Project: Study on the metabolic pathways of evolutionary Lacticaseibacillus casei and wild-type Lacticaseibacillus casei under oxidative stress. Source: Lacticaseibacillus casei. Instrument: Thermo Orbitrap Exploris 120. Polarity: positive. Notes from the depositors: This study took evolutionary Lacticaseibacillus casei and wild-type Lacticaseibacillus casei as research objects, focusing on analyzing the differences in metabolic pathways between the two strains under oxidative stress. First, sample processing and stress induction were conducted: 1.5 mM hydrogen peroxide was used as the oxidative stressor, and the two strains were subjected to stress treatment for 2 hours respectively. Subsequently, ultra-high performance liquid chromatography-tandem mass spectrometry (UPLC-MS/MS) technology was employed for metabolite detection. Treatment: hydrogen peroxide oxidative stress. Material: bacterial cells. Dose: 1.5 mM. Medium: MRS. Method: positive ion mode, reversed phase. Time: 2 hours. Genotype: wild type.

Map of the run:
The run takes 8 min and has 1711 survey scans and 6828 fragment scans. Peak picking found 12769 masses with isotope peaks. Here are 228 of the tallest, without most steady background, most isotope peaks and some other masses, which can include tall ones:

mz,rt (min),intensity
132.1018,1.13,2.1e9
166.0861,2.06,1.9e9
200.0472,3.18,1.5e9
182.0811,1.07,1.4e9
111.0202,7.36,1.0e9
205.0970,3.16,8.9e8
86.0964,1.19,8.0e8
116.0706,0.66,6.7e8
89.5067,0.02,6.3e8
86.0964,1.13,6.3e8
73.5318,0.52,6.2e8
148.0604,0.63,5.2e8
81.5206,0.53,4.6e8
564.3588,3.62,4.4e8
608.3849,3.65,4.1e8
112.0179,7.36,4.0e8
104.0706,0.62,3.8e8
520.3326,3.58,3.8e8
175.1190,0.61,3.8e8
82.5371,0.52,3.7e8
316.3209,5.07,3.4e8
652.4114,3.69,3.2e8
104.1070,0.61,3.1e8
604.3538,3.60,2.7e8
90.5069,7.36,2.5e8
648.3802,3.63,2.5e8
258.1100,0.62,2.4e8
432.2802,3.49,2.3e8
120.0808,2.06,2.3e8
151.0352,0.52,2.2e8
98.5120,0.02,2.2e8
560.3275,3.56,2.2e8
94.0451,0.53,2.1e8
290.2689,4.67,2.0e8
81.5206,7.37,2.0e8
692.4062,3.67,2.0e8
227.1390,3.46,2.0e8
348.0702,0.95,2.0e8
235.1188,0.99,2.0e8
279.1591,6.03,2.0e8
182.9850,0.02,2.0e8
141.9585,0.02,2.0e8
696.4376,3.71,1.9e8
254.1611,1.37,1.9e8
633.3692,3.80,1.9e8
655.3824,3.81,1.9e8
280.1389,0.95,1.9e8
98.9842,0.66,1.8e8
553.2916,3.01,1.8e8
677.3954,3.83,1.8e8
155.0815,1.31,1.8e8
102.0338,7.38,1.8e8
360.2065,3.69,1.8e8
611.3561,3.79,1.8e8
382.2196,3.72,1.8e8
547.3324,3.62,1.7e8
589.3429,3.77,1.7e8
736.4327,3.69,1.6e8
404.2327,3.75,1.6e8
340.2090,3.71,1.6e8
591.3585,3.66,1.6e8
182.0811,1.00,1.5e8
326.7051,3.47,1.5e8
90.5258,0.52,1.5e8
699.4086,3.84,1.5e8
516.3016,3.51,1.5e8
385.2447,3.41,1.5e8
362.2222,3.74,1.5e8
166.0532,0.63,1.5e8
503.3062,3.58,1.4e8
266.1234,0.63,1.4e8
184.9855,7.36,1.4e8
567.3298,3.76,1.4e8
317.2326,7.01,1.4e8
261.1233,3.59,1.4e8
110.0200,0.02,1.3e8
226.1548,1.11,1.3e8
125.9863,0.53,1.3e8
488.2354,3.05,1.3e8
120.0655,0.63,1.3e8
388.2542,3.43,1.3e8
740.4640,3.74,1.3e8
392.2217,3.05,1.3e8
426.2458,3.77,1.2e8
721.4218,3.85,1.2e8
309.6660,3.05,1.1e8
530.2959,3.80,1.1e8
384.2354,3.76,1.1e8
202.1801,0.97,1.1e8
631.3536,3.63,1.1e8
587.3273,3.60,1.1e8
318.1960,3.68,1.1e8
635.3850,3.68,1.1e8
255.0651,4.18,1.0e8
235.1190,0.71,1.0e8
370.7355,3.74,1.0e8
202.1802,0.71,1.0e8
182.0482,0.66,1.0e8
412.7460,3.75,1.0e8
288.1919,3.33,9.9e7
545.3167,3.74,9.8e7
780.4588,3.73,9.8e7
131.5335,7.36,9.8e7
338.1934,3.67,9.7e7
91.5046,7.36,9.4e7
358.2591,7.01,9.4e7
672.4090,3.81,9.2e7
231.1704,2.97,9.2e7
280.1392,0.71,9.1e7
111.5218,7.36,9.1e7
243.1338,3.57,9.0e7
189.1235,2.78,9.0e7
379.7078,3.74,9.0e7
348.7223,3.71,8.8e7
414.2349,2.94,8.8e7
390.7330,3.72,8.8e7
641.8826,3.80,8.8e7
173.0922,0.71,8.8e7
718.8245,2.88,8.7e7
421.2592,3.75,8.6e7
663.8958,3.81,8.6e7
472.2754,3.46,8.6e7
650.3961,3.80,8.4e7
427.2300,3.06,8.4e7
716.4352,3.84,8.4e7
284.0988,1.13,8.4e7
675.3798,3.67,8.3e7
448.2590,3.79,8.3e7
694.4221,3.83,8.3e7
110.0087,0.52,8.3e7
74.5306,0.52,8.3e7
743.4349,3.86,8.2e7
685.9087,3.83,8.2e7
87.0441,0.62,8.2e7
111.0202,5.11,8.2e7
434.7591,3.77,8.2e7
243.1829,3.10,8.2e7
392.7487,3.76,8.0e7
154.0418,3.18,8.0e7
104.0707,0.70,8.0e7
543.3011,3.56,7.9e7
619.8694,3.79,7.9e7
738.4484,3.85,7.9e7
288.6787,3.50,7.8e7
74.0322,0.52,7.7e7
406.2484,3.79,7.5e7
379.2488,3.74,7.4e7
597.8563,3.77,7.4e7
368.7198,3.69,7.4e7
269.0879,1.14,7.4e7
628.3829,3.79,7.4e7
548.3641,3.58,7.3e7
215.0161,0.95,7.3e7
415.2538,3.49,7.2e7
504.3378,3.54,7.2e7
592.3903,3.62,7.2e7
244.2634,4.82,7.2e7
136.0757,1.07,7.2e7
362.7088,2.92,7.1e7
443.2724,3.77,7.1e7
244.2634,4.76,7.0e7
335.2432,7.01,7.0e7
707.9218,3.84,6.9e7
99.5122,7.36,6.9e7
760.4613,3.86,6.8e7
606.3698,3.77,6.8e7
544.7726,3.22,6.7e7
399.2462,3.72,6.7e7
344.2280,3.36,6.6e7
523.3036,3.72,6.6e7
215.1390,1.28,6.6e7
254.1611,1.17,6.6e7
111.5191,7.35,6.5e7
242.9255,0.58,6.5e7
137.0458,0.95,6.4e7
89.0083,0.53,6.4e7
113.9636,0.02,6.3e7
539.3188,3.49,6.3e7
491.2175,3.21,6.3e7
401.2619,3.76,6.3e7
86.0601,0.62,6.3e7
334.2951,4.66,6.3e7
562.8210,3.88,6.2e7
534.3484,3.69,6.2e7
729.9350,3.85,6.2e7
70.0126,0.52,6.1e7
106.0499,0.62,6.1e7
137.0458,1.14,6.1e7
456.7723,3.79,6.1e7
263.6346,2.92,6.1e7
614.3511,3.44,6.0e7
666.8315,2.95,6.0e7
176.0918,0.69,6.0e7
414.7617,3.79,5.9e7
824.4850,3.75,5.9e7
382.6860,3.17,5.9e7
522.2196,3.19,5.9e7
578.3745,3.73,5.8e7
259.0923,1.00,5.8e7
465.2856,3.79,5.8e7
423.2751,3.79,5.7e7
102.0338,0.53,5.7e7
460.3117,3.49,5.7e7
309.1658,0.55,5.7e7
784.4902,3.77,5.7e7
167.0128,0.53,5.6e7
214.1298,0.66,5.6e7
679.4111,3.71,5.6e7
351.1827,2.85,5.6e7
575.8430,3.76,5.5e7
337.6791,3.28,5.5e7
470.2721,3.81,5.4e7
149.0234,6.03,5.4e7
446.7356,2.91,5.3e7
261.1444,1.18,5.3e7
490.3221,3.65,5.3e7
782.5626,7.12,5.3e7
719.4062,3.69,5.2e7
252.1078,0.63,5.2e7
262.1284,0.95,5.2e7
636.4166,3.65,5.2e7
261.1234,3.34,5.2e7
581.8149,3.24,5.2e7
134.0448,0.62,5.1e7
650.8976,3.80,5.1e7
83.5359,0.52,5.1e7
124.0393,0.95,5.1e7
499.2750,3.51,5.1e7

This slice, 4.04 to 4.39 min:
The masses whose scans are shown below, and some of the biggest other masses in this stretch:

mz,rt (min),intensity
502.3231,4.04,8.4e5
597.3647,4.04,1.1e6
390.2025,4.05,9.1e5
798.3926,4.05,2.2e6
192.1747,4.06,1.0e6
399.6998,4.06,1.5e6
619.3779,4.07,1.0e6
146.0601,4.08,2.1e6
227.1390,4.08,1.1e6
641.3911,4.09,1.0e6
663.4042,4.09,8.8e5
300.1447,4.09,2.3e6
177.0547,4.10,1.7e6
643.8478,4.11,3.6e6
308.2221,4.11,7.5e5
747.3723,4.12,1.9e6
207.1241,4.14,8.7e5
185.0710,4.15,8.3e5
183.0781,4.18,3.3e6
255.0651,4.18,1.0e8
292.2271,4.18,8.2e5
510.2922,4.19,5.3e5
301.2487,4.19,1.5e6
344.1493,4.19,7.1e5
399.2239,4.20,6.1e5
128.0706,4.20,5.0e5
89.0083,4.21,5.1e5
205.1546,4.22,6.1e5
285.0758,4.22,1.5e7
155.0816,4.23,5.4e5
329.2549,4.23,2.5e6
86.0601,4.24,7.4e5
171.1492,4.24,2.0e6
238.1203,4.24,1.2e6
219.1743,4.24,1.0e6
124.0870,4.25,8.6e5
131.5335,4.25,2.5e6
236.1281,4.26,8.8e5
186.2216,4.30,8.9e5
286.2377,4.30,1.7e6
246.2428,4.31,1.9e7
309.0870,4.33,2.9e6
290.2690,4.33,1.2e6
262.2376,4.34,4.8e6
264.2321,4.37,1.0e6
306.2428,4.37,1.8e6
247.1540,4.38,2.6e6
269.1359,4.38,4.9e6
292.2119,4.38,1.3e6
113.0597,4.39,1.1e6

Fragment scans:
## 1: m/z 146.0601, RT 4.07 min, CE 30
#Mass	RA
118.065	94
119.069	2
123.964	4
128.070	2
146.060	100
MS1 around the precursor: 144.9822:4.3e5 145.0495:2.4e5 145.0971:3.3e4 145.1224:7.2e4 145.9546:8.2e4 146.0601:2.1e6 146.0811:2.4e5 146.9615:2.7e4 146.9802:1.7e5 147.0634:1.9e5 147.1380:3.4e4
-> The ion is C9H8NO+. (p = 1.00).
Annotated peaks: 146.060 = C9H8NO+ precursor | 118.065 = C8H8N+ (loss of CO)

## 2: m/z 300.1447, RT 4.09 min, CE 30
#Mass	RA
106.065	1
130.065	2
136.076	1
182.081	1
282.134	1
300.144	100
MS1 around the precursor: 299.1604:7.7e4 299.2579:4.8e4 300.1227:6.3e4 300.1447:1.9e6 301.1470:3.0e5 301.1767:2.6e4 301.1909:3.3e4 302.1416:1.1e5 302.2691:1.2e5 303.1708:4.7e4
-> Ion C14H22NO6+; neutral C14H21NO6, RDBE 5; structure open.
Annotated peaks: 300.144 = C14H22NO6+ precursor | 282.134 = C14H20NO5+ (loss of H2O) | 182.081 = C9H12NO3+ | 136.076 = C8H10NO+ | 130.065 = C9H8N+ | 106.065 = C7H8N+

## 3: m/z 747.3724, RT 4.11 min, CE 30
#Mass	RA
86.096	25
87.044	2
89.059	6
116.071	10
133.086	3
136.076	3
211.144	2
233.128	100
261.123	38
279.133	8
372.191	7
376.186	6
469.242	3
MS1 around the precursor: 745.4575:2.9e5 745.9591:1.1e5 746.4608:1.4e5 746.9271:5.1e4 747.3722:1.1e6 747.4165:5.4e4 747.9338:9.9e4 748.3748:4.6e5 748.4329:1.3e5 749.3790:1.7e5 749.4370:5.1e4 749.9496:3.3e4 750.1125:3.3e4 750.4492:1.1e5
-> The ion is C39H51N6O9+. (p = 0.94).
Annotated peaks: 376.186 = C19H26N3O5+ | 372.191 = C20H26N3O4+ | 279.133 = C14H19N2O4+ | 261.123 = C14H17N2O3+ | 233.128 = C13H17N2O2+ | 116.071 = C5H10NO2+ | 86.096 = C5H12N+

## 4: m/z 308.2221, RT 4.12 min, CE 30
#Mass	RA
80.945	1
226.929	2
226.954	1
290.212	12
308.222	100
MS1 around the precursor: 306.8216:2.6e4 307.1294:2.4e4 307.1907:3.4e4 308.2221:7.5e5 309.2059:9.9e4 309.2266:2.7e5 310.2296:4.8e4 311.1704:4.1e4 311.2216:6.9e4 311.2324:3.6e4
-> The ion is C18H30NO3+. (p = 0.98).
Possible structures for C18H29NO3 [M+H]+ (probability): O=C(O)CC1(CN2CC3(CCCCC3)CC2=O)CCCCC1 (0.20) | other (0.80)
Annotated peaks: 308.222 = C18H30NO3+ precursor | 290.212 = C18H28NO2+ (loss of H2O)

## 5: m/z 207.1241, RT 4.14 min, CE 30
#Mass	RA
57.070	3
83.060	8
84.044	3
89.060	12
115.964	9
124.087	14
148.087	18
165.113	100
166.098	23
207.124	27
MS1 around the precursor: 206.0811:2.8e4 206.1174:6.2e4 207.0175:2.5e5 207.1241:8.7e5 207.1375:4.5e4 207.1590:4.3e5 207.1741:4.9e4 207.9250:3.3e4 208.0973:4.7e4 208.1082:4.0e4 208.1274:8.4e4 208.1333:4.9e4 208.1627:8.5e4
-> The ion is C10H15N4O+. (p = 0.95).
Annotated peaks: 207.124 = C10H15N4O+ precursor | 166.098 = C8H12N3O+ (loss of C2H3N) | 165.113 = C8H13N4+ (loss of C2H2O) | 148.087 = C8H10N3+ (loss of C2H5NO) | 124.087 = C6H10N3+ (loss of C4H5NO) | 83.060 = C4H7N2+

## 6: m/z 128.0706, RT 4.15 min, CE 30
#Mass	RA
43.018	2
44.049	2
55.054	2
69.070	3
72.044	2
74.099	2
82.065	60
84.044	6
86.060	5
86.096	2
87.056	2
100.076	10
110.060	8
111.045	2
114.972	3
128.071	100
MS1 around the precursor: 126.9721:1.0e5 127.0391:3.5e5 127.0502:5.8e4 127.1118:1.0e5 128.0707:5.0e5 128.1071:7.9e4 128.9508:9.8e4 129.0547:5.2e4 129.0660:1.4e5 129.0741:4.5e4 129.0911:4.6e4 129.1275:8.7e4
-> The ion is C6H10NO2+. (p = 1.00).
Annotated peaks: 128.071 = C6H10NO2+ precursor | 110.060 = C6H8NO+ (loss of H2O) | 100.076 = C5H10NO+ (loss of CO) | 86.060 = C4H8NO+ (loss of C2H2O) | 84.044 = C4H6NO+ (loss of C2H4O) | 82.065 = C5H8N+ (loss of CH2O2) | 69.070 = C5H9+ (loss of CHNO2)

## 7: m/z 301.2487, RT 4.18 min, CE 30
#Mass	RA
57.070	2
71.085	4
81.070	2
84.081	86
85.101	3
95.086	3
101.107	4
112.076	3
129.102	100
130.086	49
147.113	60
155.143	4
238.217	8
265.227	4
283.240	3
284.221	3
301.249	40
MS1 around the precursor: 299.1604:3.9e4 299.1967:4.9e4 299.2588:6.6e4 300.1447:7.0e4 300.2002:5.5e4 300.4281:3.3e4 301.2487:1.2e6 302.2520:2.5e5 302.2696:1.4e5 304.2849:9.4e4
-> C16H32N2O3, seen as [M+H]+. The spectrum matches Lys-C10:0, CCCCCCCCCC(=O)NC(CCCCN)C(=O)O (MSI level 2). Alternative with the same formula: C10:0 N-Acyl Lysine (CCCCCCCCCC(=O)NCCCCC(N)C(=O)O).
Annotated peaks: 301.249 = C16H33N2O3+ precursor | 265.227 = C16H29N2O+ (loss of 2 H2O) | 238.217 = C15H28NO+ (loss of CH5NO2) | 155.143 = C10H19O+ | 147.113 = C6H15N2O2+ | 130.086 = C6H12NO2+ | 129.102 = C6H13N2O+ | 112.076 = C6H10NO+ | 101.107 = C5H13N2+ | 95.086 = C7H11+ | 85.101 = C6H13+ | 84.081 = C5H10N+ | 81.070 = C6H9+ | 71.085 = C5H11+ | 57.070 = C4H9+

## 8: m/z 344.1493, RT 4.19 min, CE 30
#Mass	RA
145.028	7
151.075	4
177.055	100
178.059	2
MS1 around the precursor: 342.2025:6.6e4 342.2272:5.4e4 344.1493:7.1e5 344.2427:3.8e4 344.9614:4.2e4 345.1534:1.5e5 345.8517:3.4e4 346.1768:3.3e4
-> The ion is C19H22NO5+. (p = 1.00). Class: Cinnamic acids and derivatives.
Annotated peaks: 177.055 = C10H9O3+ | 151.075 = C9H11O2+ | 145.028 = C9H5O2+

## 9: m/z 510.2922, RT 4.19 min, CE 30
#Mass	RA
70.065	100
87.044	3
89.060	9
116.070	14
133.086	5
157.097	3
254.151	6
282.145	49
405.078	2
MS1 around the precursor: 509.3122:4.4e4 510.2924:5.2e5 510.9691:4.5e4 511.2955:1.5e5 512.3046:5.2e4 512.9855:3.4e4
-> Likely formula C24H39N5O7 ([M+H]+, ion C24H40N5O7+). (p = 0.97). Class: Polypeptides.
Possible structures for C24H39N5O7 [M+H]+ (probability): CCC(C)C(NC(=O)C1CCCN1C(=O)C(CO)NC(=O)C1CCCN1)C(=O)N1CCCC1C(=O)O (in silico) (0.16) | CCC(C)C(NC(=O)C1CCCN1C(=O)C1CCCN1C(=O)C(N)CO)C(=O)N1CCCC1C(=O)O (in silico) (0.05) | other (0.79)
Annotated peaks: 282.145 = C13H20N3O4+ | 254.151 = C12H20N3O3+ | 116.070 = C5H10NO2+ | 70.065 = C4H8N+

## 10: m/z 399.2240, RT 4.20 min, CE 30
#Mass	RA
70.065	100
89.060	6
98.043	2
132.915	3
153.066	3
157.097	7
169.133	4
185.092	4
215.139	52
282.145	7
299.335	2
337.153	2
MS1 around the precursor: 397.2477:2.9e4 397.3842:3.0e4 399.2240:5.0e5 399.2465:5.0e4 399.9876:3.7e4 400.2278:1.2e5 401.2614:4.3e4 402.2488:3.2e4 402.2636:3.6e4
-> Likely formula C18H30N4O6 ([M+H]+, ion C18H31N4O6+). (p = 0.99). Class: Polypeptides.
Possible structures for C18H30N4O6 [M+H]+ (probability): CC(C)C(NC(=O)C1CCCN1C(=O)C1CCCN1C(=O)C(N)CO)C(=O)O (in silico) (0.09) | CC(C)C(NC(=O)C1CCCN1C(=O)C(CO)NC(=O)C1CCCN1)C(=O)O (in silico) (0.08) | other (0.83)
Annotated peaks: 282.145 = C13H20N3O4+ | 215.139 = C10H19N2O3+ | 185.092 = C8H13N2O3+ | 157.097 = C7H13N2O2+ | 89.060 = C4H9O2+ | 70.065 = C4H8N+

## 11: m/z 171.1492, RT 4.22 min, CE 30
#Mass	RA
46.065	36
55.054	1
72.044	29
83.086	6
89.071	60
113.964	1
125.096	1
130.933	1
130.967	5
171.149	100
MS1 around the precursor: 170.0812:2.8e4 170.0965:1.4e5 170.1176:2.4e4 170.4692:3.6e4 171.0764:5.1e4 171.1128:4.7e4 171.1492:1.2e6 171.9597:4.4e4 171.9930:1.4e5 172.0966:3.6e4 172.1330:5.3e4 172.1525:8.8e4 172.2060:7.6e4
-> C9H18N2O, seen as [M+H]+; assigned to 3-Cyclohexyl-1,1-dimethylurea, CN(C)C(=O)NC1CCCCC1. (p = 0.91). Class: Organic carbonic acids and derivatives.
Possible structures for C9H18N2O [M+H]+ (probability): 3-Cyclohexyl-1,1-dimethylurea, CN(C)C(=O)NC1CCCCC1 (0.91) | other (0.09)
Annotated peaks: 171.149 = C9H19N2O+ precursor | 89.071 = C3H9N2O+ (loss of C6H10) | 83.086 = C6H11+ from *C1CCCCC1 | 72.044 = C3H6NO+ (loss of C6H13N) | 46.065 = C2H8N+

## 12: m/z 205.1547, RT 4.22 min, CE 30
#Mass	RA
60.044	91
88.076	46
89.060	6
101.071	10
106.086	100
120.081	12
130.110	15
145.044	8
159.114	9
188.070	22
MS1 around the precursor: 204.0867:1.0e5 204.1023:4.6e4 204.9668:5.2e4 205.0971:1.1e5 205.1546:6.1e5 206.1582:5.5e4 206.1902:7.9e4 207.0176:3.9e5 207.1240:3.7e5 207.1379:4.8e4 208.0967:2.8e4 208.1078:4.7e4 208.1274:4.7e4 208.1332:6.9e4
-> Likely formula C9H20N2O3 ([M+H]+, ion C9H21N2O3+). (p = 0.72).
Annotated peaks: 159.114 = C7H15N2O2+ (loss of C2H6O) | 120.081 = C8H10N+ | 106.086 = C4H12NO2+ (loss of C5H9NO) | 101.071 = C4H9N2O+ | 89.060 = C4H9O2+ | 88.076 = C4H10NO+ | 60.044 = C2H6NO+

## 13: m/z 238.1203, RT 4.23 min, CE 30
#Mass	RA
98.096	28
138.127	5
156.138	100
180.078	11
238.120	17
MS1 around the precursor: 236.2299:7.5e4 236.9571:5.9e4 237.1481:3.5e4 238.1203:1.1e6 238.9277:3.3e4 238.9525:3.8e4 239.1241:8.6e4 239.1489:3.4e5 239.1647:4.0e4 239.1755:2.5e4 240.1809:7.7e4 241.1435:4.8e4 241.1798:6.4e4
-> Precursor ion composition C9H21NO4P+; no structure assigned.
Annotated peaks: 238.120 = C9H21NO4P+ precursor | 180.078 = C6H15NO3P+ (loss of C3H6O) | 156.138 = C9H18NO+ (loss of H3O3P) | 138.127 = C9H16N+ | 98.096 = C6H12N+

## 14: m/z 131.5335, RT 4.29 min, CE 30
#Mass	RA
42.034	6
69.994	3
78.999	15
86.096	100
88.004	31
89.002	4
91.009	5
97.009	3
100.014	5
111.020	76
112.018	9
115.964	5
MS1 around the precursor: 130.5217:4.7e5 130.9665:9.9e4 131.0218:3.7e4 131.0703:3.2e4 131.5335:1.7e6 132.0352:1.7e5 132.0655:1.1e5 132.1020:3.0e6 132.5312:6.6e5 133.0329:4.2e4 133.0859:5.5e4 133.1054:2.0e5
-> No confident match or formula. The spectrum may be mixed.

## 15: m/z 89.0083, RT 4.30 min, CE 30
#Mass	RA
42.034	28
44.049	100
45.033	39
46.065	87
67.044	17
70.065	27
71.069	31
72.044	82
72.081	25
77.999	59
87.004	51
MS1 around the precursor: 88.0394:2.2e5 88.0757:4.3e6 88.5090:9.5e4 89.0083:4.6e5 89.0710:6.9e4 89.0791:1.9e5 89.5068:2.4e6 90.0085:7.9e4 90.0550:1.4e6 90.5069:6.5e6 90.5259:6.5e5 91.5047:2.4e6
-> No confident match or formula. The spectrum may be mixed.

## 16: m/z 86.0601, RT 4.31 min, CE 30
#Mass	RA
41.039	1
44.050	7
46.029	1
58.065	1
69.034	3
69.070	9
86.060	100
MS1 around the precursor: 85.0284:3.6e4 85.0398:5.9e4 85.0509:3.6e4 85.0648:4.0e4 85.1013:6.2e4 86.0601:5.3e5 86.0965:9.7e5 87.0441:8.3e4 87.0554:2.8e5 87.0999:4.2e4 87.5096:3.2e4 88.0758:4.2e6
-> Likely formula C4H7NO ([M+H]+, ion C4H8NO+). (p = 0.98) The spectrum may be mixed.
Annotated peaks: 86.060 = C4H8NO+ precursor | 69.034 = C4H5O+ (loss of NH3) | 58.065 = C3H8N+ (loss of CO) | 46.029 = CH4NO+ (loss of C3H4) | 44.050 = C2H6N+ (loss of C2H2O) | 41.039 = C3H5+ (loss of CH3NO)

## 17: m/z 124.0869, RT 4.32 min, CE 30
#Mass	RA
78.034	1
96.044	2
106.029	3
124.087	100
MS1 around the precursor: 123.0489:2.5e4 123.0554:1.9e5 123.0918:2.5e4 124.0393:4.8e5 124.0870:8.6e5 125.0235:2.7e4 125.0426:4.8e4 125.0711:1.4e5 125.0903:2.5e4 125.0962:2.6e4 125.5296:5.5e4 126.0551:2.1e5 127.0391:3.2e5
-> Tentative composition C6H10N3+. A better scan would help confirm this.

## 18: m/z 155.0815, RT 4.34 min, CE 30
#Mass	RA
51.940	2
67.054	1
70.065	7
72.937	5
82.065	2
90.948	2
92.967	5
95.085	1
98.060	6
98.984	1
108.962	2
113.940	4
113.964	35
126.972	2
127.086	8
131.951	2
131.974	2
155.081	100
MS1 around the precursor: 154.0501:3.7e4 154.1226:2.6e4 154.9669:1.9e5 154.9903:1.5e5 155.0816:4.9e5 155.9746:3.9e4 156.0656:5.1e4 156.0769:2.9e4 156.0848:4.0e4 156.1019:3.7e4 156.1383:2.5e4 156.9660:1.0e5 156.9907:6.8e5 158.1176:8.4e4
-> The ion is C7H11N2O2+.

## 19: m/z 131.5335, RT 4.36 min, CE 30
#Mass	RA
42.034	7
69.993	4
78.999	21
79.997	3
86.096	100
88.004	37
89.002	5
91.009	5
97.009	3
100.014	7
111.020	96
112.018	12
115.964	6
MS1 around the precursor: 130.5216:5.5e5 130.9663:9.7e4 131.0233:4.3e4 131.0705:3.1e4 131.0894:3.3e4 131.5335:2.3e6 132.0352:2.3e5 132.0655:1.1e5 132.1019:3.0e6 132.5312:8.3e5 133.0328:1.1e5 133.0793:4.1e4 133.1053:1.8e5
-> No annotation. The spectrum may be mixed.

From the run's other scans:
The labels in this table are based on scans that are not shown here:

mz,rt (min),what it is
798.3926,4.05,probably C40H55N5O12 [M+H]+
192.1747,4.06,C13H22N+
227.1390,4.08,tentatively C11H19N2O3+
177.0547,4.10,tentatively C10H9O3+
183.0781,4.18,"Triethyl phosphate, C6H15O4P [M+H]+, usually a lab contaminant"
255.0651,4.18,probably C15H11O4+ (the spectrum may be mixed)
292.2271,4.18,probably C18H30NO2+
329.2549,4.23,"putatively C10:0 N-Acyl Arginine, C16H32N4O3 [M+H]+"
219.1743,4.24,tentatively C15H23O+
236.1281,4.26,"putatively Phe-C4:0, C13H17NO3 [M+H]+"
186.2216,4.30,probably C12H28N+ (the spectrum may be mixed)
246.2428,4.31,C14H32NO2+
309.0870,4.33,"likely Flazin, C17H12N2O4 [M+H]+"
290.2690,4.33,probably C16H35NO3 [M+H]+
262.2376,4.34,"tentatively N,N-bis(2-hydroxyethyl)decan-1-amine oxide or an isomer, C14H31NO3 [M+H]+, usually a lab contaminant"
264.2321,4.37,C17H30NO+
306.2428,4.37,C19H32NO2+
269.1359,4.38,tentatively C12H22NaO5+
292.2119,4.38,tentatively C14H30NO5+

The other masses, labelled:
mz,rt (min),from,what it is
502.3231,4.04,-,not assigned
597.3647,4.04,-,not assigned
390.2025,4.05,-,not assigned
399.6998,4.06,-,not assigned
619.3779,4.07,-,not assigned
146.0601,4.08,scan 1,C9H8NO+
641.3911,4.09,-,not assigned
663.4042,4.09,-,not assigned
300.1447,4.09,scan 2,C14H22NO6+
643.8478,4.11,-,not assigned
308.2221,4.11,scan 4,C18H30NO3+
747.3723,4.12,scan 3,C39H51N6O9+
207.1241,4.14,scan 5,C10H15N4O+
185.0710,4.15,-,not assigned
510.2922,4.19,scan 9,probably C24H39N5O7 [M+H]+
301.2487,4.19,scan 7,"putatively Lys-C10:0 or an isomer, C16H32N2O3 [M+H]+"
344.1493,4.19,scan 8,C19H22NO5+
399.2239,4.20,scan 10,probably C18H30N4O6 [M+H]+
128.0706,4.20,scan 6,C6H10NO2+
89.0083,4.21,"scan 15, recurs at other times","not assigned (perhaps background, or a peak's tail)"
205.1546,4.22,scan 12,probably C9H20N2O3 [M+H]+
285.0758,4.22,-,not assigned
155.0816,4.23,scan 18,probably C7H11N2O2+
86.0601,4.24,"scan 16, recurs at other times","probably C4H7NO [M+H]+ (the spectrum may be mixed) (perhaps background, or a peak's tail)"
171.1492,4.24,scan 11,"3-Cyclohexyl-1,1-dimethylurea, C9H18N2O [M+H]+"
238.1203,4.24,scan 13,C9H21NO4P+
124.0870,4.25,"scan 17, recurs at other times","tentatively C6H10N3+ (perhaps background, or a peak's tail)"
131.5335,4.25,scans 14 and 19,not assigned
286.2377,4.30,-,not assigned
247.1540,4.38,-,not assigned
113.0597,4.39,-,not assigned